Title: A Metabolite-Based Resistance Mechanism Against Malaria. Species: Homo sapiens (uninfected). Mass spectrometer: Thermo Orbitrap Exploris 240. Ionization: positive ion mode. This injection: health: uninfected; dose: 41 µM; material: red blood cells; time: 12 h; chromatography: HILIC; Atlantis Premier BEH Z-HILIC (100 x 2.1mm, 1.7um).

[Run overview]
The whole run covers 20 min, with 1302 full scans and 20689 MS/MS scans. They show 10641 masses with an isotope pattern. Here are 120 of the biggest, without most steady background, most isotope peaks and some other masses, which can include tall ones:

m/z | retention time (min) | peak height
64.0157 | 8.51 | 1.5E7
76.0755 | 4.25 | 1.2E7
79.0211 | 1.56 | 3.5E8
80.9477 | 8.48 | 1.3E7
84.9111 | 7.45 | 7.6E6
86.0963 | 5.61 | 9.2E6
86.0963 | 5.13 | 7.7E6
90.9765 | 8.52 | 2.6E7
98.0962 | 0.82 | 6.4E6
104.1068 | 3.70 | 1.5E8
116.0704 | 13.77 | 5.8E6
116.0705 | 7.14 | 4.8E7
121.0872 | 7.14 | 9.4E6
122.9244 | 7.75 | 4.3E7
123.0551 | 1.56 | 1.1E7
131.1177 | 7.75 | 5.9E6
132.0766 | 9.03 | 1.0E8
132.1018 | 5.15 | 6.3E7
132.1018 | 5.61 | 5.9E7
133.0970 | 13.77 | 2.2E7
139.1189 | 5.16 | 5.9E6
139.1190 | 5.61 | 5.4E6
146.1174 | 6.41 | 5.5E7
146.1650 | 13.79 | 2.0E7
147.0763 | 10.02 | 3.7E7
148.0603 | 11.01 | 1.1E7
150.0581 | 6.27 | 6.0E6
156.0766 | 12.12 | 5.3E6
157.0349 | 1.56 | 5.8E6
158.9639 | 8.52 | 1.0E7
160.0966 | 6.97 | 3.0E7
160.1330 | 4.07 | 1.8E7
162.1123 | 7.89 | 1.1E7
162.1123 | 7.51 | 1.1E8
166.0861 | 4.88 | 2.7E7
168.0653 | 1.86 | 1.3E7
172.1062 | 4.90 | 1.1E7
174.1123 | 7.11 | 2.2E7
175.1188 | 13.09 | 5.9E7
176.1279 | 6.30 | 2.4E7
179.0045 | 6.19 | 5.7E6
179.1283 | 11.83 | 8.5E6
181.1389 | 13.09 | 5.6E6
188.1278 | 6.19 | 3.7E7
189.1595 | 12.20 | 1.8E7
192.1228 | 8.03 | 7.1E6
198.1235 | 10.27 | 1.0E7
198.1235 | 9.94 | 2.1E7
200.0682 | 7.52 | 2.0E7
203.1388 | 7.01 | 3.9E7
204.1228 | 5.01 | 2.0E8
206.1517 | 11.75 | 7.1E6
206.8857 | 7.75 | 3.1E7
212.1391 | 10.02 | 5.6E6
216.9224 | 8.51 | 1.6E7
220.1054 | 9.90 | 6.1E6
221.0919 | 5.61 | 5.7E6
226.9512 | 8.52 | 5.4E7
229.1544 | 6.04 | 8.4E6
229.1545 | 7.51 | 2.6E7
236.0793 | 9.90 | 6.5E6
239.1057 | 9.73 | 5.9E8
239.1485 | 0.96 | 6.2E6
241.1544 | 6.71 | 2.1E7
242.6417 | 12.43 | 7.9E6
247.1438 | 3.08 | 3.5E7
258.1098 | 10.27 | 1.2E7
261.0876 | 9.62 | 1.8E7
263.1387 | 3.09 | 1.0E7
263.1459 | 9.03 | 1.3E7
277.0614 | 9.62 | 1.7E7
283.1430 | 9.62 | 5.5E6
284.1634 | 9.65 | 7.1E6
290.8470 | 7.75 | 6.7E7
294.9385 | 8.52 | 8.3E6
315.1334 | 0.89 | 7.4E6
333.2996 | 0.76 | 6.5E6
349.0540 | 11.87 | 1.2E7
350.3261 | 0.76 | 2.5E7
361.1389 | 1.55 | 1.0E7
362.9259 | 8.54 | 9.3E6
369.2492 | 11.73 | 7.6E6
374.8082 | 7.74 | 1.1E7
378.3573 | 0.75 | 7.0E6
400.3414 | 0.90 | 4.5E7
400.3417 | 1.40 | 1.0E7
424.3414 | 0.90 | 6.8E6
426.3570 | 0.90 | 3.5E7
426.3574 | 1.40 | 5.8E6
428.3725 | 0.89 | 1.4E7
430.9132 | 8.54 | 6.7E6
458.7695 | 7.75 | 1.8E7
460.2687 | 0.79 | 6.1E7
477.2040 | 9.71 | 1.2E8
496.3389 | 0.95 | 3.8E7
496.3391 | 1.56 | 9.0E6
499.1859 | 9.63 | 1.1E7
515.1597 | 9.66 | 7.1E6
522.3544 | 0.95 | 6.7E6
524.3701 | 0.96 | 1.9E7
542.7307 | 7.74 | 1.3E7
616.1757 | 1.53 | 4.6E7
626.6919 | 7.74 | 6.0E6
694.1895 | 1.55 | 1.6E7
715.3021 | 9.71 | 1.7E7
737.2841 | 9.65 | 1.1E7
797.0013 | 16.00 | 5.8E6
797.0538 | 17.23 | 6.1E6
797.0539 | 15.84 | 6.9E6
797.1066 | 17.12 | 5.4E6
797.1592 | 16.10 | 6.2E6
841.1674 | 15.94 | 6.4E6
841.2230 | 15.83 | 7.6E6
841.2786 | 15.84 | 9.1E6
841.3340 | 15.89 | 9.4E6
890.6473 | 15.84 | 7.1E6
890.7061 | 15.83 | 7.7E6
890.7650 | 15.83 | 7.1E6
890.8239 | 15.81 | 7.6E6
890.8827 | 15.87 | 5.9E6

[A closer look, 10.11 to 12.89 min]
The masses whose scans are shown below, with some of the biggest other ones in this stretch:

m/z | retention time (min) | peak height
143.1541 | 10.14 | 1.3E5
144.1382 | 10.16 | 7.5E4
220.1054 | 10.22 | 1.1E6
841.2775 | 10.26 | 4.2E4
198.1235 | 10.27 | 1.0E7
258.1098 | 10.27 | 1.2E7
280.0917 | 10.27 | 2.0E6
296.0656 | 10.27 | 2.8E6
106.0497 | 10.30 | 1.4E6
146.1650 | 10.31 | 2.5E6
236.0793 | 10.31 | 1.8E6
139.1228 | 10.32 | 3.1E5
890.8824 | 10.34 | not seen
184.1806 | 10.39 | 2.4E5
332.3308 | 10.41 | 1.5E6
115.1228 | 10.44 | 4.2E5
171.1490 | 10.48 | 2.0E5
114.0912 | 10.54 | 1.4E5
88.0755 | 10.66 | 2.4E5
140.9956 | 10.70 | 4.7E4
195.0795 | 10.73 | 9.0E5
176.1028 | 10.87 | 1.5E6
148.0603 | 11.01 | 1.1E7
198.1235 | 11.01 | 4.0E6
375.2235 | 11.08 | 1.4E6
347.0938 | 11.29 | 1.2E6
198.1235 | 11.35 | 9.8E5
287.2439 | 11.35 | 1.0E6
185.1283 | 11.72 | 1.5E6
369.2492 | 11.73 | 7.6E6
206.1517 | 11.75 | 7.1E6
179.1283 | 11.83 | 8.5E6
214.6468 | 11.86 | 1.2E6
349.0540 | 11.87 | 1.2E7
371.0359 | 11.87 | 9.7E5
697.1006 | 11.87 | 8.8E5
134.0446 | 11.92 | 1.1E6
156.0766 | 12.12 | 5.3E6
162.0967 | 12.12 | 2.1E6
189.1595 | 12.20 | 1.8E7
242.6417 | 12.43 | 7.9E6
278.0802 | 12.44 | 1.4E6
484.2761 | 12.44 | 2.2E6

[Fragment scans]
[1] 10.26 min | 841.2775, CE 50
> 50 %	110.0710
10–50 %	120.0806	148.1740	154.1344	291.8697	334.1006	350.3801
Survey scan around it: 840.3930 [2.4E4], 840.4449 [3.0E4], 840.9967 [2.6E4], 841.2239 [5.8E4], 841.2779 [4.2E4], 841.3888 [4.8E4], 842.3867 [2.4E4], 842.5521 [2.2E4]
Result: Small ions: 120.0806 C8H10N+, 110.0710 C5H8N3+. Possible markers: 120.0806 (phenylalanine immonium), 110.0710 (histidine immonium). The spectrum may be mixed.

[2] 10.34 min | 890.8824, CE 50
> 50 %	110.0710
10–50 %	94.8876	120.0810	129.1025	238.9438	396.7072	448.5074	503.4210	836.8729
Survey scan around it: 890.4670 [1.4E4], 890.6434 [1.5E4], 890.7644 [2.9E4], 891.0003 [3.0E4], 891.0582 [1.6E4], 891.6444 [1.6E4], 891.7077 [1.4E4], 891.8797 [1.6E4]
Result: Small ions: 129.1025 C6H13N2O+, 120.0810 C8H10N+, 110.0710 C5H8N3+. Possible markers: 120.0810 (phenylalanine immonium), 110.0710 (histidine immonium).

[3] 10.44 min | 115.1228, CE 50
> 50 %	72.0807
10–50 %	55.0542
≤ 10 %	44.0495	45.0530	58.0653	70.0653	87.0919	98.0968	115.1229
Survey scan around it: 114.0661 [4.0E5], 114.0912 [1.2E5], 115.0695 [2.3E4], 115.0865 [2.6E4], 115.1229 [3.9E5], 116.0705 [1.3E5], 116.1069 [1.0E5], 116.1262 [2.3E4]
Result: C6H15N2+; most likely C6H14N2 as [M+H]+. No structure assigned. Estimated probability 0.74.
Structure candidates for C6H14N2 [M+H]+, most likely first:
- 2,4,5-trimethylimidazolidine, CC1NC(C)C(C)N1: 5%
- 2-methyl-1,3-diazepane, CC1NCCCCN1: 4%
- N'-ethenylbutane-1,4-diamine, C=CNCCCCN: 4%
- 2-(aziridin-1-yl)-2-methylpropan-1-amine, CC(C)(CN)N1CC1: 3%
- something else: 84%
Fragment ions:
- 44.0495 C2H6N+ (loss of C4H9N)
- 55.0542 C4H7+ (loss of C2H8N2)
- 70.0653 C4H8N+ (loss of C2H7N)
- 72.0807 C4H10N+ (loss of C2H5N)
- 115.1229 C6H15N2+ precursor

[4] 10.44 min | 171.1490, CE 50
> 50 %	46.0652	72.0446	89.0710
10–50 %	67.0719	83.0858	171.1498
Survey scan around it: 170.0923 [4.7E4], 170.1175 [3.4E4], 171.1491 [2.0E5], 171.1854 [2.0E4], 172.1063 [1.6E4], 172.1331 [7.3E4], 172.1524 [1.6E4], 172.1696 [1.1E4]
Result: 3-Cyclohexyl-1,1-dimethylurea, CN(C)C(=O)NC1CCCCC1; C9H18N2O, [M+H]+. No standard was run. Estimated probability 0.91. Likely class: Organic carbonic acids and derivatives.
Structure candidates for C9H18N2O [M+H]+, most likely first:
- 3-Cyclohexyl-1,1-dimethylurea, CN(C)C(=O)NC1CCCCC1: 91%
- something else: 9%
Fragment ions:
- 46.0652 C2H8N+
- 72.0446 C3H6NO+ (loss of C6H13N)
- 83.0858 C6H11+ (*C1CCCCC1)
- 89.0710 C3H9N2O+ (loss of C6H10)
- 171.1498 C9H19N2O+ precursor

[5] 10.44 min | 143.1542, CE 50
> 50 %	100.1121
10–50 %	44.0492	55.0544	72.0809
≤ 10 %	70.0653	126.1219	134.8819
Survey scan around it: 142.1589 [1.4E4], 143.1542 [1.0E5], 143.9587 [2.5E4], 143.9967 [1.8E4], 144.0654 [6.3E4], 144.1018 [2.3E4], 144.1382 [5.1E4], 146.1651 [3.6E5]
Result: Composition C8H19N2+; not identified further. Estimated probability 1.00.
Fragment ions:
- 44.0492 C2H6N+ (loss of C6H13N)
- 55.0544 C4H7+ (loss of C4H12N2)
- 70.0653 C4H8N+ (loss of C4H11N)
- 72.0809 C4H10N+ (loss of C4H9N)
- 100.1121 C6H14N+ (loss of C2H5N)

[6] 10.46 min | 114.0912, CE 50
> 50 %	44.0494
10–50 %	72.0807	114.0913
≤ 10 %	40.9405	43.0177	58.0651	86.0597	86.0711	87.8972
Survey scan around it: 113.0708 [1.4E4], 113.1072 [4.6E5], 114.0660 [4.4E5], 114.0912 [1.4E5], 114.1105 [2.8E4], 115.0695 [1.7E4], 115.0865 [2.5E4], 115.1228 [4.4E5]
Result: Composition C6H12NO+; not identified further. Estimated probability 0.97.
Fragment ions:
- 43.0177 C2H3O+ (loss of C4H9N)
- 44.0494 C2H6N+ (loss of C4H6O)
- 58.0651 C3H8N+ (loss of C3H4O)
- 72.0807 C4H10N+ (loss of C2H2O)
- 86.0597 C4H8NO+ (loss of C2H4)
- 114.0913 C6H12NO+ precursor

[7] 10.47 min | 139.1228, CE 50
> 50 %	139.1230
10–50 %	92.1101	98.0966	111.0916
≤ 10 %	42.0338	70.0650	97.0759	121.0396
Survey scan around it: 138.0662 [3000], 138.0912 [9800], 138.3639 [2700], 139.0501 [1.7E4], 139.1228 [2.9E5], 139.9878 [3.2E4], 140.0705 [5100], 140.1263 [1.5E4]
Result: Composition C8H15N2+; not identified further. Estimated probability 1.00.
Fragment ions:
- 42.0338 C2H4N+ (loss of C6H11N)
- 70.0650 C4H8N+ (loss of C4H7N)
- 97.0759 C5H9N2+ (loss of C3H6)
- 98.0966 C6H12N+ (loss of C2H3N)
- 111.0916 C6H11N2+ (loss of C2H4)
- 139.1230 C8H15N2+ precursor

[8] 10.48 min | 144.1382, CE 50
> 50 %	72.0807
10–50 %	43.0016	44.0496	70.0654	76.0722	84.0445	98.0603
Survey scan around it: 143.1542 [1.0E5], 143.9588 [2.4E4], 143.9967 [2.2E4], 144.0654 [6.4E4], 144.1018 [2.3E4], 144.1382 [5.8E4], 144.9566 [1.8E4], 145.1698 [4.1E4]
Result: Composition C8H18NO+; not identified further. Estimated probability 1.00.
Fragment ions:
- 44.0496 C2H6N+
- 70.0654 C4H8N+ (loss of C4H10O)
- 72.0807 C4H10N+ (loss of C4H8O)

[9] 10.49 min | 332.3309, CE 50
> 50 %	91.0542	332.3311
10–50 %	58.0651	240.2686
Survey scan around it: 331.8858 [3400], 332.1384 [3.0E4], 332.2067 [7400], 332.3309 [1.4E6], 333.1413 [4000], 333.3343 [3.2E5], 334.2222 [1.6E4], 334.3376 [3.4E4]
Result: Benzyl-dimethyl-tetradecylammonium, CCCCCCCCCCCCCC[N+](C)(C)Cc1ccccc1 or a close isomer (C23H42N, [M]+). Estimated probability 0.97. Likely class: Benzene and substituted derivatives.
Fragment ions:
- 58.0651 C3H8N+
- 91.0542 C7H7+
- 240.2686 C16H34N+ (loss of C7H8)
- 332.3311 C23H42N+ precursor

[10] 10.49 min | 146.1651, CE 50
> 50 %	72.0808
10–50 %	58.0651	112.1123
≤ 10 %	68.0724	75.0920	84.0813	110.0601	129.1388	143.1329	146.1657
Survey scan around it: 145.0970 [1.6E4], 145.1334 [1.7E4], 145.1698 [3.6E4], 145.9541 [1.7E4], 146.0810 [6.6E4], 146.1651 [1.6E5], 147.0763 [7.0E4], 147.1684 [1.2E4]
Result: Neutral formula C7H19N3 ([M+H]+); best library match spermidine, SMILES NCCCCNCCCN. Class: Organonitrogen compounds.
Fragment ions:
- 58.0651 C3H8N+ (loss of C4H12N2)
- 72.0808 C4H10N+ (*CCCCN)
- 75.0920 C3H11N2+ (loss of C4H9N)
- 129.1388 C7H17N2+ (loss of NH3)
- 146.1657 C7H20N3+ precursor

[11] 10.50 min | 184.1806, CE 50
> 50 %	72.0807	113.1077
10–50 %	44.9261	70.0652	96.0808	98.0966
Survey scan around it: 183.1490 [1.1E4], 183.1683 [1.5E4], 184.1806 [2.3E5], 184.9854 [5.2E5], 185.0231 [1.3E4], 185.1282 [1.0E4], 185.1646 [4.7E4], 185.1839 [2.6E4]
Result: C10H22N3+; most likely C10H21N3 as [M+H]+. No structure assigned. Estimated probability 0.90.
Structure candidates for C10H21N3 [M+H]+, most likely first:
- N'-(3,4,5,6-tetrahydro-2H-azepin-7-yl)butane-1,4-diamine, NCCCCNC1=NCCCCC1: 18%
- something else: 82%
Fragment ions:
- 70.0652 C4H8N+
- 72.0807 C4H10N+
- 96.0808 C6H10N+ (loss of C4H12N2)
- 98.0966 C6H12N+ (loss of C4H10N2)
- 113.1077 C6H13N2+ (loss of C4H9N)

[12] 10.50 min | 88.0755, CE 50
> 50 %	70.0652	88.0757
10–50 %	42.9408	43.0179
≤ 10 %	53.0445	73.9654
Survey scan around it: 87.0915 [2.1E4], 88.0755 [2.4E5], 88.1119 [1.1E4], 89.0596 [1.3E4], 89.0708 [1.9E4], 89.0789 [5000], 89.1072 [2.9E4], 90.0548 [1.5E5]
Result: Composition C4H10NO+; not identified further. May be an in-source fragment. Estimated probability 0.99.
Fragment ions:
- 43.0179 C2H3O+ (loss of C2H7N)
- 70.0652 C4H8N+ (loss of H2O)
- 88.0757 C4H10NO+ precursor

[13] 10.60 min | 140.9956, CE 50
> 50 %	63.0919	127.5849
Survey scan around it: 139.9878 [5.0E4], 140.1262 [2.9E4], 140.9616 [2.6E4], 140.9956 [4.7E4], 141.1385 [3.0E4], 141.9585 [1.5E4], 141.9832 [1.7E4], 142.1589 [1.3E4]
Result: Reads as inorganic or metal-containing ion. This scan alone may not settle the call. Estimated probability 0.78. The spectrum may be mixed.

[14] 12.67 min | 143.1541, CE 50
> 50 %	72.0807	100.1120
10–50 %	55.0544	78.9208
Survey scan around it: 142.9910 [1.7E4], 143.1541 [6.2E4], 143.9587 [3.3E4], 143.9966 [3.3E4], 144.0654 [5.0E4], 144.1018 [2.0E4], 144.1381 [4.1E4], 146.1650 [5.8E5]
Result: Composition C8H19N2+; not identified further. Estimated probability 1.00.
Fragment ions:
- 55.0544 C4H7+ (loss of C4H12N2)
- 72.0807 C4H10N+ (loss of C4H9N)
- 100.1120 C6H14N+ (loss of C2H5N)

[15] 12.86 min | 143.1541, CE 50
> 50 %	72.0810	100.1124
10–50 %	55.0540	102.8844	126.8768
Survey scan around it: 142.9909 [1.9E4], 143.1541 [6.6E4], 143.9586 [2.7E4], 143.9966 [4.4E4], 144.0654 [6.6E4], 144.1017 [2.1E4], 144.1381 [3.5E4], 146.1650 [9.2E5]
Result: Composition C8H19N2+; not identified further. Estimated probability 0.99.
Fragment ions:
- 55.0540 C4H7+ (loss of C4H12N2)
- 72.0810 C4H10N+ (loss of C4H9N)
- 100.1124 C6H14N+ (loss of C2H5N)

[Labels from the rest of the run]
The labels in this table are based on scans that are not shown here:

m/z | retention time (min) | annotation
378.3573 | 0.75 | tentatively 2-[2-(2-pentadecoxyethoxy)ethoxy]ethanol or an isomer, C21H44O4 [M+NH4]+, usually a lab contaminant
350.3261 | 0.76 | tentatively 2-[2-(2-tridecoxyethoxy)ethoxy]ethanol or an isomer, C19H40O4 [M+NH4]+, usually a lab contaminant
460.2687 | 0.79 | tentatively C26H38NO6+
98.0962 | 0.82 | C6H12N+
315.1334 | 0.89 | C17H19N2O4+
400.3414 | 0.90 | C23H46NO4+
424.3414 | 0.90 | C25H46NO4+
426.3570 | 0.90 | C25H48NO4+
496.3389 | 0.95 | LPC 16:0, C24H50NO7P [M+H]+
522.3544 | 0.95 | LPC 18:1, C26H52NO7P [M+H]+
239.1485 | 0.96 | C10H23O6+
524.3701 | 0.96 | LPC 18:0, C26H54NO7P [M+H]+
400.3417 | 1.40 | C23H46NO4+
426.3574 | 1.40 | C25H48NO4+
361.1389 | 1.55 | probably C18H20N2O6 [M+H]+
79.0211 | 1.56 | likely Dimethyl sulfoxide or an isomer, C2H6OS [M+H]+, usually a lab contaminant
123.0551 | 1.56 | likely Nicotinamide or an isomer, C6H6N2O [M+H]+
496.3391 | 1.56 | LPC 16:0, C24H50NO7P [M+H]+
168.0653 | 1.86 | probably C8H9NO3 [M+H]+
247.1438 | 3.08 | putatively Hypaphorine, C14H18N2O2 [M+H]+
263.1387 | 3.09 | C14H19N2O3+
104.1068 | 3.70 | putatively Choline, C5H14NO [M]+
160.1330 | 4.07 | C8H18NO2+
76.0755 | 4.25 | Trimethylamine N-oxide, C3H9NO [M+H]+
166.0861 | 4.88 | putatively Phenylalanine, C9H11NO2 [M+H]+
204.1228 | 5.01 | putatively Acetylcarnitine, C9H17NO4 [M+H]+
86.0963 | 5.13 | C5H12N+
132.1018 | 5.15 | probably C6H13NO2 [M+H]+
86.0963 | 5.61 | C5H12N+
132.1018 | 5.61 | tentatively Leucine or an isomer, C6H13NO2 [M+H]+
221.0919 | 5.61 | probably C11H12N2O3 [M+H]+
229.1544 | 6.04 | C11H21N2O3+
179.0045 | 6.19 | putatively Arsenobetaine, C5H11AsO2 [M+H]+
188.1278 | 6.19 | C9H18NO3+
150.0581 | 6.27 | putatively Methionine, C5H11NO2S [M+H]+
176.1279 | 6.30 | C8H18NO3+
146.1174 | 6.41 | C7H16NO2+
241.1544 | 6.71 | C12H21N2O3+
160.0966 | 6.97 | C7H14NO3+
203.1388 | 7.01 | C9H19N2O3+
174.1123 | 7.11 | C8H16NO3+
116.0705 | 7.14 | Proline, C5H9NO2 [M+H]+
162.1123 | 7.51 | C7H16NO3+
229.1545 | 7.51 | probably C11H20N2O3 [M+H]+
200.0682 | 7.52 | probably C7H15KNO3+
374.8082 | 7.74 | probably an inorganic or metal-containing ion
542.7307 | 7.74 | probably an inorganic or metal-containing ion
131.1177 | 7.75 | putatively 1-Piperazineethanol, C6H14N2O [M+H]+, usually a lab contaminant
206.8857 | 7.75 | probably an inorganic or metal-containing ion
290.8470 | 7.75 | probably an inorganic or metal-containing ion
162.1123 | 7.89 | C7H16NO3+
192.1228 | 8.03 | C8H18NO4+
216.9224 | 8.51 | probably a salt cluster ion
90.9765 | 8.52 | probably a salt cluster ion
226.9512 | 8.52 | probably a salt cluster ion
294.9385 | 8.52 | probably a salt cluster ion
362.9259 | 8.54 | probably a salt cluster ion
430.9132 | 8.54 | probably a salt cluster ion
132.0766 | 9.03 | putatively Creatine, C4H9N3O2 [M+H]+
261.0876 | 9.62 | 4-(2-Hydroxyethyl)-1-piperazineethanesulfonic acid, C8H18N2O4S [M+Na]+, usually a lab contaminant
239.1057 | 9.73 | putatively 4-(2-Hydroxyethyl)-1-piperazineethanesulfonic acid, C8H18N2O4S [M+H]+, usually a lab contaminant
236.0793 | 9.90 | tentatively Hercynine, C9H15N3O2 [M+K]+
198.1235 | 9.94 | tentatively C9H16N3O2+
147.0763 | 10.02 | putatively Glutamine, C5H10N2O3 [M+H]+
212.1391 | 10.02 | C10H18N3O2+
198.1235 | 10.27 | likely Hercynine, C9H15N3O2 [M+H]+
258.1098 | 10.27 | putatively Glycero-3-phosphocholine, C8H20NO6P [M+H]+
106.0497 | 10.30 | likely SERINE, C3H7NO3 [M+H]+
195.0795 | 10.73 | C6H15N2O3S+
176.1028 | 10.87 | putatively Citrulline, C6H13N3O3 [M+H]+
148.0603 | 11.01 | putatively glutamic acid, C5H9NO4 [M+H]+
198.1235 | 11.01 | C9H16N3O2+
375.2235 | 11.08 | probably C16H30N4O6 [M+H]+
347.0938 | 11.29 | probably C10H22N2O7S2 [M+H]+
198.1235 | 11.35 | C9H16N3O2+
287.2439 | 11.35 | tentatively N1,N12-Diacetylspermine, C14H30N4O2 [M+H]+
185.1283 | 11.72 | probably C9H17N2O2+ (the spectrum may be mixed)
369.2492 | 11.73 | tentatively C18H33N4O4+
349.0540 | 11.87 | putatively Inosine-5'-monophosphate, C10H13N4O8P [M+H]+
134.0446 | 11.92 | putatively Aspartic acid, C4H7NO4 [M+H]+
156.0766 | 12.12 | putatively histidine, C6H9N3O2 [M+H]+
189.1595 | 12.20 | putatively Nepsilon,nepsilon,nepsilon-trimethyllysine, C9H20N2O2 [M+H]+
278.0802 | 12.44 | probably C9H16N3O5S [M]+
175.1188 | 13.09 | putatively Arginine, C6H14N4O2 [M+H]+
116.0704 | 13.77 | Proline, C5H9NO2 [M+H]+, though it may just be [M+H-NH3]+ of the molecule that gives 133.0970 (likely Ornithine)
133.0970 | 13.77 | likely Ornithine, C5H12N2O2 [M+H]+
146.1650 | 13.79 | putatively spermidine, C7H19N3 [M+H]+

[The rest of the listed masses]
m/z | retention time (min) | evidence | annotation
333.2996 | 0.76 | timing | probably [M+H]+ of the molecule that gives 350.3261 (tentatively 2-[2-(2-tridecoxyethoxy)ethoxy]ethanol or an isomer), usually a lab contaminant
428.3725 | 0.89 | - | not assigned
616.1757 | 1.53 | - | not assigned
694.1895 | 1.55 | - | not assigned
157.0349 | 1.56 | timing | probably [2M+H]+ of the molecule that gives 79.0211 (likely Dimethyl sulfoxide or an isomer), usually a lab contaminant
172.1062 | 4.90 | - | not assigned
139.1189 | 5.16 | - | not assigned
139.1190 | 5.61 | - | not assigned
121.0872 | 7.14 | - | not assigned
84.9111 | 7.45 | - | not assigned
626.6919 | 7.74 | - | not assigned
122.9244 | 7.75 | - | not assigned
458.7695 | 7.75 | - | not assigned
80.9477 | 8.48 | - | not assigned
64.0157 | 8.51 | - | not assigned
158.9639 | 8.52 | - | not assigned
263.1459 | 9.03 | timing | probably [2M+H]+ of the molecule that gives 132.0766 (putatively Creatine)
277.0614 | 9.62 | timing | probably [M+K]+ of the molecule that gives 261.0876 (C8H18N2O4S), usually a lab contaminant
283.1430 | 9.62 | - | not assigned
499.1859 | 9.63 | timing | probably [2M+Na]+ of the molecule that gives 261.0876 (C8H18N2O4S), usually a lab contaminant
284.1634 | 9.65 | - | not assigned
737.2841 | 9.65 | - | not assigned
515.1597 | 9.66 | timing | probably [2M+K]+ of the molecule that gives 261.0876 (C8H18N2O4S), usually a lab contaminant
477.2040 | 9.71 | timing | probably [2M+H]+ of the molecule that gives 239.1057 (C8H18N2O4S), usually a lab contaminant
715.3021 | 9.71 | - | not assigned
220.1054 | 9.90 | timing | probably [M+Na]+ of the molecule that gives 236.0793 (tentatively Hercynine)
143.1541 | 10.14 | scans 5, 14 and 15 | C8H19N2+
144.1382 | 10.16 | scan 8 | C8H18NO+
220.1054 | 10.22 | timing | probably [M+Na]+ of the molecule that gives 198.1235 (likely Hercynine)
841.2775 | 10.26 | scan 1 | not assigned
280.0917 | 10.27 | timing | probably [M+Na]+ of the molecule that gives 258.1098 (putatively Glycero-3-phosphocholine)
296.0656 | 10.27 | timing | probably [M+K]+ of the molecule that gives 258.1098 (putatively Glycero-3-phosphocholine)
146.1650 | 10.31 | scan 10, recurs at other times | putatively spermidine, C7H19N3 [M+H]+ (perhaps background, or a peak's tail)
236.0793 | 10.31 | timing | probably [M+K]+ of the molecule that gives 198.1235 (likely Hercynine)
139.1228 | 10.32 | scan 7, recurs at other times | C8H15N2+ (perhaps background, or a peak's tail)
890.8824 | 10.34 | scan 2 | not assigned
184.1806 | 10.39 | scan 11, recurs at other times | probably C10H21N3 [M+H]+ (perhaps background, or a peak's tail)
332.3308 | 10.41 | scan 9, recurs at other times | Benzyl-dimethyl-tetradecylammonium or an isomer, C23H42N [M]+, usually a lab contaminant (perhaps background, or a peak's tail)
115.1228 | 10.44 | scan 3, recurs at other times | probably C6H14N2 [M+H]+ (perhaps background, or a peak's tail)
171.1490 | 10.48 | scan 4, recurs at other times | 3-Cyclohexyl-1,1-dimethylurea, C9H18N2O [M+H]+ (perhaps background, or a peak's tail)
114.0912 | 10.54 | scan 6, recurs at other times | C6H12NO+ (perhaps background, or a peak's tail)
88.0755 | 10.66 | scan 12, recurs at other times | C4H10NO+ (perhaps background, or a peak's tail)
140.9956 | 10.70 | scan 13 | probably an inorganic or metal-containing ion
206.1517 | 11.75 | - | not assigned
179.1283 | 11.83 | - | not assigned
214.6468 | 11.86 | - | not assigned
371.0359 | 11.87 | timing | probably [M+Na]+ of the molecule that gives 349.0540 (putatively Inosine-5'-monophosphate)
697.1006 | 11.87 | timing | probably [2M+H]+ of the molecule that gives 349.0540 (putatively Inosine-5'-monophosphate)
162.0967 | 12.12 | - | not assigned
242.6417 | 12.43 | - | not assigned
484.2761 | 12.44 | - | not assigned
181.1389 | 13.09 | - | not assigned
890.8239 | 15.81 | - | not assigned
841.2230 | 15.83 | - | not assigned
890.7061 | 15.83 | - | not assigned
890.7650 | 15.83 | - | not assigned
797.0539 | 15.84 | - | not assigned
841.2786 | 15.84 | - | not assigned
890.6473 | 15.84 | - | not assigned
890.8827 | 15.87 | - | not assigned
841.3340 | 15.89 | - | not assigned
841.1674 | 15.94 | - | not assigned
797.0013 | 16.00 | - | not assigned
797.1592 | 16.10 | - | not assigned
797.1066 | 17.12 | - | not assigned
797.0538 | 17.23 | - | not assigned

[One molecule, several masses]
- At 0.76 min, 2 masses probably come from one molecule, tentatively 2-[2-(2-tridecoxyethoxy)ethoxy]ethanol or an isomer (C19H40O4), usually a lab contaminant: 350.3261 [M+NH4]+ and 333.2996 [M+H]+.
- At 1.56 min, 2 masses probably come from one molecule, likely Dimethyl sulfoxide or an isomer (C2H6OS), usually a lab contaminant: 79.0211 [M+H]+ and 157.0349 [2M+H]+.
- At 9.03 min, 2 masses probably come from one molecule, putatively Creatine (C4H9N3O2): 132.0766 [M+H]+ and 263.1459 [2M+H]+.
- At 9.62 min, 4 masses probably come from one molecule, 4-(2-Hydroxyethyl)-1-piperazineethanesulfonic acid (C8H18N2O4S), usually a lab contaminant: 261.0876 [M+Na]+, 277.0614 [M+K]+, 499.1859 [2M+Na]+ and 515.1597 [2M+K]+.
- At 9.73 min, 2 masses probably come from one molecule, putatively 4-(2-Hydroxyethyl)-1-piperazineethanesulfonic acid (C8H18N2O4S), usually a lab contaminant: 239.1057 [M+H]+ and 477.2040 [2M+H]+.
- At 9.90 min, 2 masses probably come from one molecule, tentatively Hercynine (C9H15N3O2): 236.0793 [M+K]+ and 220.1054 [M+Na]+.
- At 10.27 min, 3 masses probably come from one molecule, putatively Glycero-3-phosphocholine (C8H20NO6P): 258.1098 [M+H]+, 280.0917 [M+Na]+ and 296.0656 [M+K]+.
- At 10.27 min, 3 masses probably come from one molecule, likely Hercynine (C9H15N3O2): 198.1235 [M+H]+, 220.1054 [M+Na]+ and 236.0793 [M+K]+.
- At 11.87 min, 3 masses probably come from one molecule, putatively Inosine-5'-monophosphate (C10H13N4O8P): 349.0540 [M+H]+, 371.0359 [M+Na]+ and 697.1006 [2M+H]+.